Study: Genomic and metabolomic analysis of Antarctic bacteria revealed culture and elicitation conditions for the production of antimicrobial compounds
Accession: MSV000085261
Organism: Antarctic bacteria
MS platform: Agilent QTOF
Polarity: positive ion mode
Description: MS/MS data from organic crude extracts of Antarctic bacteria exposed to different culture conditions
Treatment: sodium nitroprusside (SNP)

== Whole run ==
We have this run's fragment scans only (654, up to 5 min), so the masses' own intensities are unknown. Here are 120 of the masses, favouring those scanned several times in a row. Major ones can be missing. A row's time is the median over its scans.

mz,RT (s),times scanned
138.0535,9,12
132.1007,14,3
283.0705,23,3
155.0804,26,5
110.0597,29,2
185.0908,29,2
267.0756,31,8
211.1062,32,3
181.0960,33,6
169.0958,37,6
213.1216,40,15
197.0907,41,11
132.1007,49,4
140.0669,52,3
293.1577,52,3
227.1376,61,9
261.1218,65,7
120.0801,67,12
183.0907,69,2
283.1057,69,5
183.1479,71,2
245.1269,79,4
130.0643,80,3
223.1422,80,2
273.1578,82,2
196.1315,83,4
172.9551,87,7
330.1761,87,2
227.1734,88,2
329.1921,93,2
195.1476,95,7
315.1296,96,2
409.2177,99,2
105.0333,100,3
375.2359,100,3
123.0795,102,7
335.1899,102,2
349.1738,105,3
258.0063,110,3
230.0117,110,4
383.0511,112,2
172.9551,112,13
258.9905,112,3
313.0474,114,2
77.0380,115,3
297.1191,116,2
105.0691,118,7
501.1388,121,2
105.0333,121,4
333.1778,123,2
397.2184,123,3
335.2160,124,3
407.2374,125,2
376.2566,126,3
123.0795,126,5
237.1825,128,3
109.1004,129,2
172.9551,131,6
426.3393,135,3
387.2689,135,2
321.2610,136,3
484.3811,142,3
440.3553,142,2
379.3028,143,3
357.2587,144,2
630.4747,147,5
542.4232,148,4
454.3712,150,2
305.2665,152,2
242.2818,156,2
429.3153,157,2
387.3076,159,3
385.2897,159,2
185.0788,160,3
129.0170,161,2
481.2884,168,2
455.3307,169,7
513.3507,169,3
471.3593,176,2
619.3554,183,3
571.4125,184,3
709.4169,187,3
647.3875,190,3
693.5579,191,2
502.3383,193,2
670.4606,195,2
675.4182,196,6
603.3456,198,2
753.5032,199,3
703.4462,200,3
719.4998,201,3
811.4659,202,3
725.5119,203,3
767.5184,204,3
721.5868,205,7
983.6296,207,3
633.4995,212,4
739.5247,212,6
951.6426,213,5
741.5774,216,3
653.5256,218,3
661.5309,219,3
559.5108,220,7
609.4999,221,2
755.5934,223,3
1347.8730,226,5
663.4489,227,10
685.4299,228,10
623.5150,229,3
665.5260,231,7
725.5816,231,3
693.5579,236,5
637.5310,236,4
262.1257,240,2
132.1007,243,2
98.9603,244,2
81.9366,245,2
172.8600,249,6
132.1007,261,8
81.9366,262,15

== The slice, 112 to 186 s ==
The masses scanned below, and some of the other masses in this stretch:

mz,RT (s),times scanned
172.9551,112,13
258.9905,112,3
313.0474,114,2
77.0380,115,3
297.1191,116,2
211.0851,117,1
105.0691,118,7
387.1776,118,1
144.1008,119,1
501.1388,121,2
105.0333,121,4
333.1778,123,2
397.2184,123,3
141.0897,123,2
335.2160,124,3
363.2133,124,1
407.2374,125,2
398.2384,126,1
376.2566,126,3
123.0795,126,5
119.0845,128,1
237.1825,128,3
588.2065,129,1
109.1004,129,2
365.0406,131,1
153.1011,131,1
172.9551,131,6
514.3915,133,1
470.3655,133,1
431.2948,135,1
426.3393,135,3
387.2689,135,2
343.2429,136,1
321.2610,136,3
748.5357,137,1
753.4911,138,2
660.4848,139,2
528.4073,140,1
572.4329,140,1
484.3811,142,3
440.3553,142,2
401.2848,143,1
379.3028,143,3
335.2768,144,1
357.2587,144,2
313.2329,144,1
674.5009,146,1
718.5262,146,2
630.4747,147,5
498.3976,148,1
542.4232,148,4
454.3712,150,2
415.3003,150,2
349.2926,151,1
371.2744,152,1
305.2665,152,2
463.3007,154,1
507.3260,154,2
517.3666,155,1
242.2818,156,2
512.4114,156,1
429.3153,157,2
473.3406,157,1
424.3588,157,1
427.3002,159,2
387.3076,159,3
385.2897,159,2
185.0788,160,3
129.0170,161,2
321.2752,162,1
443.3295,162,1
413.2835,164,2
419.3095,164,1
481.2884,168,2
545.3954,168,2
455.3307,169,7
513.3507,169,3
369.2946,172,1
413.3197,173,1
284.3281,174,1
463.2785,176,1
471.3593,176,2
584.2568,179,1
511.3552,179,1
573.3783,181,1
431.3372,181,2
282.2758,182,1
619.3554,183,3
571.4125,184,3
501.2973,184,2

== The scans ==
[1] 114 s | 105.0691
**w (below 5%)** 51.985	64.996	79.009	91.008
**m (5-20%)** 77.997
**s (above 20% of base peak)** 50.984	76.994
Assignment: Ion formula C8H9+; adduct and structure open. This scan alone may not settle the call. Some main peaks are unassigned, so the spectrum may be mixed.

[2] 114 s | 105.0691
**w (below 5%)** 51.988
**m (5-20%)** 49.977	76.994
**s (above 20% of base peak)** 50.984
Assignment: Ion formula C8H9+; adduct and structure open. This scan alone may not settle the call. Some main peaks are unassigned, so the spectrum may be mixed.

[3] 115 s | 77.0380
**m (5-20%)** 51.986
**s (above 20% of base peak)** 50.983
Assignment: Best ion formula, uncertain: C6H5+. This scan alone may not settle the call. Some main peaks are unassigned, so the spectrum may be mixed.

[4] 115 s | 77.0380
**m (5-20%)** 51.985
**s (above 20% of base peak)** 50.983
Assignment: Best ion formula, uncertain: C6H5+. This scan alone may not settle the call. Some main peaks are unassigned, so the spectrum may be mixed.

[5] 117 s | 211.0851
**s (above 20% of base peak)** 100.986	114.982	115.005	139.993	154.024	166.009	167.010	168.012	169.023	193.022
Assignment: Ion formula C13H11N2O+; adduct and structure open. This scan alone may not settle the call. Some main peaks are unassigned, so the spectrum may be mixed.

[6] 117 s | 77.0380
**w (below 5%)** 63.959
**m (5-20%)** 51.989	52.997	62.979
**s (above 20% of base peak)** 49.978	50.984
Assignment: Best ion formula, uncertain: C6H5+. This scan alone may not settle the call.

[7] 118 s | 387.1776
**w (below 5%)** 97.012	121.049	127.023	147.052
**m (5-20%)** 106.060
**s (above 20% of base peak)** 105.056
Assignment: Best ion formula, uncertain: C22H27O6+. This scan alone may not settle the call.

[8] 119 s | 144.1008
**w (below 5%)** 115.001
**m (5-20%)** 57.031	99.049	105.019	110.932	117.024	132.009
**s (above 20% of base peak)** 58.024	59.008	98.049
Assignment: Best ion formula, uncertain: C7H14NO2+. This scan alone may not settle the call. Some main peaks are unassigned, so the spectrum may be mixed.

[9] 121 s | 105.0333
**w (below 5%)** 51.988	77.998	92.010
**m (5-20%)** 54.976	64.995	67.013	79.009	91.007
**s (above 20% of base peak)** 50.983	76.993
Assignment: Best ion formula, uncertain: C7H5O+. This scan alone may not settle the call. Some main peaks are unassigned, so the spectrum may be mixed.

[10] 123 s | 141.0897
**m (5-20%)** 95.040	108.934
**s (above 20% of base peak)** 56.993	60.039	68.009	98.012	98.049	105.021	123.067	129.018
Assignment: Best ion formula, uncertain: C8H13O2+. This scan alone may not settle the call. Some main peaks are unassigned, so the spectrum may be mixed.

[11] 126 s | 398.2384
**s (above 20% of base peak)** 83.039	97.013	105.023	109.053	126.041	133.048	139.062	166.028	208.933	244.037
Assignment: Best ion formula, uncertain: C21H33N3NaO3+. This ion alone may not settle the call.

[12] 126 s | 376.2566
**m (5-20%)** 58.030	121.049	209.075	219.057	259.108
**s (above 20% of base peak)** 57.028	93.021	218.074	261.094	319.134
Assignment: Best ion formula, uncertain: C21H34N3O3+. This scan alone may not settle the call. Some main peaks are unassigned, so the spectrum may be mixed.

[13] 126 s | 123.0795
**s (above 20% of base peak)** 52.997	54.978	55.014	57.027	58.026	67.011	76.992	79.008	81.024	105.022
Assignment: Best ion formula, uncertain: C8H11O+. This ion alone may not settle the call. Some main peaks are unassigned, so the spectrum may be mixed.

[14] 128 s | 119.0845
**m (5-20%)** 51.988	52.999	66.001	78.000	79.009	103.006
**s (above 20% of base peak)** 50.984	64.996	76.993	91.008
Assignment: Ion formula C9H11+; adduct and structure open. This scan alone may not settle the call. Some main peaks are unassigned, so the spectrum may be mixed.

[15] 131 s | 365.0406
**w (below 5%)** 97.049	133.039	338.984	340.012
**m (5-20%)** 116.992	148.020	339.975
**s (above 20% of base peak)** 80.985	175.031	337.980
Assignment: Tentative formulas, best first: C16H9ClF3N4O+, score 0.09.

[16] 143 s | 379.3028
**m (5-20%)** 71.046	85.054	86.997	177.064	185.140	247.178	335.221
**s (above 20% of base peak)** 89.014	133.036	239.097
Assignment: Best ion formula, uncertain: C20H43O6+. This scan alone may not settle the call. Some main peaks are unassigned, so the spectrum may be mixed.

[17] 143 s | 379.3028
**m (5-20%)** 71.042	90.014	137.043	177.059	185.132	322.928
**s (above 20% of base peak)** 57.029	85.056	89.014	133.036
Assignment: Ion formula C20H43O6+; adduct and structure open. This scan alone may not settle the call. Some main peaks are unassigned, so the spectrum may be mixed.

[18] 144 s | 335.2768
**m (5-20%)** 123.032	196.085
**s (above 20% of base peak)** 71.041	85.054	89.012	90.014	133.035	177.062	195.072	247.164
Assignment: Best ion formula, uncertain: C18H39O5+. This scan alone may not settle the call. Some main peaks are unassigned, so the spectrum may be mixed.

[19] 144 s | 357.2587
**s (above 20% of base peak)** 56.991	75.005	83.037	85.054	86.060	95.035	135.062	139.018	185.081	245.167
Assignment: Best ion formula, uncertain: C20H37O5+. This scan alone may not settle the call.

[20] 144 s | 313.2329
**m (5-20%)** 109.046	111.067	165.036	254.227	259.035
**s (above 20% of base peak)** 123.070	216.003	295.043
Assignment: Ion formula C16H34NaO4+; adduct and structure open. This ion alone may not settle the call.

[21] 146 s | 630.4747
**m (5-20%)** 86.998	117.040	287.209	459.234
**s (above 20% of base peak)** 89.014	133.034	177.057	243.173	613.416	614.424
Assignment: Best ion formula, uncertain: C31H68NO11+. This scan alone may not settle the call.

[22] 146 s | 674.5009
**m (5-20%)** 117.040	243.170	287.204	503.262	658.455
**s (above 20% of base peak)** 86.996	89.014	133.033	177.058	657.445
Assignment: Best ion formula, uncertain: C33H72NO12+. This scan alone may not settle the call.

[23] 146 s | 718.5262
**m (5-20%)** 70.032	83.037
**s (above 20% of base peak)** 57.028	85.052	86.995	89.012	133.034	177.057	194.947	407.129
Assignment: Best ion formula, uncertain: C35H76NO13+. This scan alone may not settle the call.

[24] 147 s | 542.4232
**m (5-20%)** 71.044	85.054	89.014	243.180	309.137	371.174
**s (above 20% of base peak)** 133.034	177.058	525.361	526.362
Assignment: Ion formula C27H60NO9+; adduct and structure open. This scan alone may not settle the call.

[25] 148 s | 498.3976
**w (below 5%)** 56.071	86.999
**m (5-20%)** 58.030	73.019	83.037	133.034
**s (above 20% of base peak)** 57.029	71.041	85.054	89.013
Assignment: Ion formula C25H56NO8+; adduct and structure open. This scan alone may not settle the call. Some main peaks are unassigned, so the spectrum may be mixed.

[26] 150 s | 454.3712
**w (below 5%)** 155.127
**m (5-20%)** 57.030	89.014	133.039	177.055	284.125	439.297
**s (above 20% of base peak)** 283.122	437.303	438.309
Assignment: Ion formula C23H52NO7+; adduct and structure open. This scan alone may not settle the call. Some main peaks are unassigned, so the spectrum may be mixed.

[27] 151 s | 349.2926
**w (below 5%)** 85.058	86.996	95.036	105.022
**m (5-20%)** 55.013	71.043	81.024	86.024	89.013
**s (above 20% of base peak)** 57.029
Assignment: Ion formula C19H41O5+; adduct and structure open. This scan alone may not settle the call. Some main peaks are unassigned, so the spectrum may be mixed.

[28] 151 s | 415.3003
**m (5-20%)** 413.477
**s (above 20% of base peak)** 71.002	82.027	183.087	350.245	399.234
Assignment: Ion formula C21H44NaO6+; adduct and structure open. This ion alone may not settle the call.

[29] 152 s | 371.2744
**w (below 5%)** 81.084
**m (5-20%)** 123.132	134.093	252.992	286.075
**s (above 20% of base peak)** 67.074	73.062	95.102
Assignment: Ion formula C19H40NaO5+; adduct and structure open. This ion alone may not settle the call. Some main peaks are unassigned, so the spectrum may be mixed.

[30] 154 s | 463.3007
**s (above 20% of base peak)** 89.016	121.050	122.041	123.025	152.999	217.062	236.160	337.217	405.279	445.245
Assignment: Best ion formula, uncertain: C25H44NaO6+. This scan alone may not settle the call.

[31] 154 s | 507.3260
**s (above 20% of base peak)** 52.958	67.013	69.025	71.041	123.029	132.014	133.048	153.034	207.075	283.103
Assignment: Best ion formula, uncertain: C27H48NaO7+. This ion alone may not settle the call. Some main peaks are unassigned, so the spectrum may be mixed.

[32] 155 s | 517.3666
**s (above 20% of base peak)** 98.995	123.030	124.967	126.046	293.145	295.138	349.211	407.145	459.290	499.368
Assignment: Best ion formula, uncertain: C26H54NaO8+. This ion alone may not settle the call.

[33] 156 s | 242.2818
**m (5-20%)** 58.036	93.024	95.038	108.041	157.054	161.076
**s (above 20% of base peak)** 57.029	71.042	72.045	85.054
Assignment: Best ion formula, uncertain: C16H36N+. This scan alone may not settle the call. Some main peaks are unassigned, so the spectrum may be mixed.

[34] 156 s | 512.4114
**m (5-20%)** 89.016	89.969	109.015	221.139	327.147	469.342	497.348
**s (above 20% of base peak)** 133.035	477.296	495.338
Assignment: Ion formula C26H58NO8+; adduct and structure open. This scan alone may not settle the call. Some main peaks are unassigned, so the spectrum may be mixed.

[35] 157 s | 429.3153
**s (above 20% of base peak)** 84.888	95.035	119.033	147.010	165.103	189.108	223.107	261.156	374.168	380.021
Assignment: Best ion formula, uncertain: C22H46NaO6+. This ion alone may not settle the call.

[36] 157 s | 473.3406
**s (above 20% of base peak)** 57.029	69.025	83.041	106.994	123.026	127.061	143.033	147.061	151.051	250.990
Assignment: Ion formula C24H50NaO7+; adduct and structure open. This ion alone may not settle the call. Some main peaks are unassigned, so the spectrum may be mixed.

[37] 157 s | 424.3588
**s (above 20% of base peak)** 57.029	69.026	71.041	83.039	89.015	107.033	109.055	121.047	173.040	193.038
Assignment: Ion formula C22H50NO6+; adduct and structure open. This scan alone may not settle the call. Some main peaks are unassigned, so the spectrum may be mixed.

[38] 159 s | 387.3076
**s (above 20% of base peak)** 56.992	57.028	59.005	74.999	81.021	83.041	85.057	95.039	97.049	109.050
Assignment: Best ion formula, uncertain: C22H43O5+. This scan alone may not settle the call. Some main peaks are unassigned, so the spectrum may be mixed.

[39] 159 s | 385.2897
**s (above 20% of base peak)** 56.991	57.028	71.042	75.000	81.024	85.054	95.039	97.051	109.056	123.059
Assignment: Best ion formula, uncertain: C20H42NaO5+. This ion alone may not settle the call. Some main peaks are unassigned, so the spectrum may be mixed.

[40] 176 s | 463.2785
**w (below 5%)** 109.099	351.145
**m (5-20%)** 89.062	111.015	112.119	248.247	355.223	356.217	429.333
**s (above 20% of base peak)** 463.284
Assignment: No confident match or formula.

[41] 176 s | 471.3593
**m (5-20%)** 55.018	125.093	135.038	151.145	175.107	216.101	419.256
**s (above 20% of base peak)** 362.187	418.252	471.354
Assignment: By mass alone: 55.018 C3H3O+.

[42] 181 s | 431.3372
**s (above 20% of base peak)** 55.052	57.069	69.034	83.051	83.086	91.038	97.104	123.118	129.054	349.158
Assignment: Fragment formulas: 83.086 C6H11+, 69.034 C4H5O+, 57.069 C4H9+. Ion formula C24H47O6+; adduct and structure open.

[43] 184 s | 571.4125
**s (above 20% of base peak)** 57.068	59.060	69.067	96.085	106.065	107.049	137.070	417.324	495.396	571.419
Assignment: By mass alone: 59.060 C2H7N2+, 57.068 C4H9+. Tentative formulas, best first: C34H55N2O5+, score 0.08.

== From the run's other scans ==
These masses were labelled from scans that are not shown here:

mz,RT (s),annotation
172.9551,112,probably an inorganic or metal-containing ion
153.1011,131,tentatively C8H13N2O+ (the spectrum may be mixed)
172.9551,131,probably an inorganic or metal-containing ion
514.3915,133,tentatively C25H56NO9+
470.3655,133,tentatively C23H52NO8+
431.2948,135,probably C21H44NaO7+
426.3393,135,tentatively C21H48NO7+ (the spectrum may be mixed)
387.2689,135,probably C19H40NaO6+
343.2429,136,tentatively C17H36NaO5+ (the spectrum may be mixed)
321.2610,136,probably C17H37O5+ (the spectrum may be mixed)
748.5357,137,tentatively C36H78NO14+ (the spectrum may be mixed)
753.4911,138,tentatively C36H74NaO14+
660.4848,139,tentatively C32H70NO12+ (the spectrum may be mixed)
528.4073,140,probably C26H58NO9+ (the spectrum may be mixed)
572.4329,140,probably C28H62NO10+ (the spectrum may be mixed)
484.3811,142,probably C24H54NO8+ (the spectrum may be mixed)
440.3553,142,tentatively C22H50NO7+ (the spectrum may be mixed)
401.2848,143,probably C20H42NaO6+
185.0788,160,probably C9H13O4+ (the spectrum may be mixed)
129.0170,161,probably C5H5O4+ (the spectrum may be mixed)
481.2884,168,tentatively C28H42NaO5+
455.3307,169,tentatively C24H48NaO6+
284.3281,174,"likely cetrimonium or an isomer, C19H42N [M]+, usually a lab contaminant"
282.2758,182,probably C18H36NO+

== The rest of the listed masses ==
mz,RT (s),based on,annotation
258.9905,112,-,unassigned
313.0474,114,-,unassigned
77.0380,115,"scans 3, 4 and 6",tentatively C6H5+ (the spectrum may be mixed)
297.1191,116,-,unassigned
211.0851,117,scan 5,probably C13H11N2O+ (the spectrum may be mixed)
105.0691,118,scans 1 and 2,probably C8H9+ (the spectrum may be mixed)
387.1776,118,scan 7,tentatively C22H27O6+
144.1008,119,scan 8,tentatively C7H14NO2+ (the spectrum may be mixed)
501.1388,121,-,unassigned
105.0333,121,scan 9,tentatively C7H5O+ (the spectrum may be mixed)
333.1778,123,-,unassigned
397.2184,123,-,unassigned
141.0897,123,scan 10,tentatively C8H13O2+ (the spectrum may be mixed)
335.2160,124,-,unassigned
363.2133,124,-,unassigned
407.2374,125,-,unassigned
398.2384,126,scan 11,tentatively C21H33N3NaO3+
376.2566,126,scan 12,tentatively C21H34N3O3+ (the spectrum may be mixed)
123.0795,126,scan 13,tentatively C8H11O+ (the spectrum may be mixed)
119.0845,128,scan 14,probably C9H11+ (the spectrum may be mixed)
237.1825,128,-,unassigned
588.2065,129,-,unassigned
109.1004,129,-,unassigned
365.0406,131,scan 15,unassigned
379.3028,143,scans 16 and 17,tentatively C20H43O6+ (the spectrum may be mixed)
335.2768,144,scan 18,tentatively C18H39O5+ (the spectrum may be mixed)
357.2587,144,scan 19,tentatively C20H37O5+
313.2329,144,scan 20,probably C16H34NaO4+
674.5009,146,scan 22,tentatively C33H72NO12+
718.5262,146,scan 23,tentatively C35H76NO13+
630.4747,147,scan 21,tentatively C31H68NO11+
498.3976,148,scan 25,probably C25H56NO8+ (the spectrum may be mixed)
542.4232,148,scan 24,probably C27H60NO9+
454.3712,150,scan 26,probably C23H52NO7+ (the spectrum may be mixed)
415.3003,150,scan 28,probably C21H44NaO6+
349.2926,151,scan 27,probably C19H41O5+ (the spectrum may be mixed)
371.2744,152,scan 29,probably C19H40NaO5+ (the spectrum may be mixed)
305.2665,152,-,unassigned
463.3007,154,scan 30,tentatively C25H44NaO6+
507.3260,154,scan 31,tentatively C27H48NaO7+ (the spectrum may be mixed)
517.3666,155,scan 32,tentatively C26H54NaO8+
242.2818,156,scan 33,tentatively C16H36N+ (the spectrum may be mixed)
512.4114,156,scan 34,probably C26H58NO8+ (the spectrum may be mixed)
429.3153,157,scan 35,tentatively C22H46NaO6+
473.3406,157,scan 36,probably C24H50NaO7+ (the spectrum may be mixed)
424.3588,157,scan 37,probably C22H50NO6+ (the spectrum may be mixed)
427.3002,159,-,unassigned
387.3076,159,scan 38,tentatively C22H43O5+ (the spectrum may be mixed)
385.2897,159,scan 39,tentatively C20H42NaO5+ (the spectrum may be mixed)
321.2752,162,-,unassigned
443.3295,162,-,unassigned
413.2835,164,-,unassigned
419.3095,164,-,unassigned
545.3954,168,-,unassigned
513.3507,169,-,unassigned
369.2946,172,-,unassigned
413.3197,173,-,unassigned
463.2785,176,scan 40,unassigned
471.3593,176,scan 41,unassigned
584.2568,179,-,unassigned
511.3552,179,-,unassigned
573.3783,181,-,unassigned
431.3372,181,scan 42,probably C24H47O6+
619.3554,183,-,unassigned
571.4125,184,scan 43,unassigned
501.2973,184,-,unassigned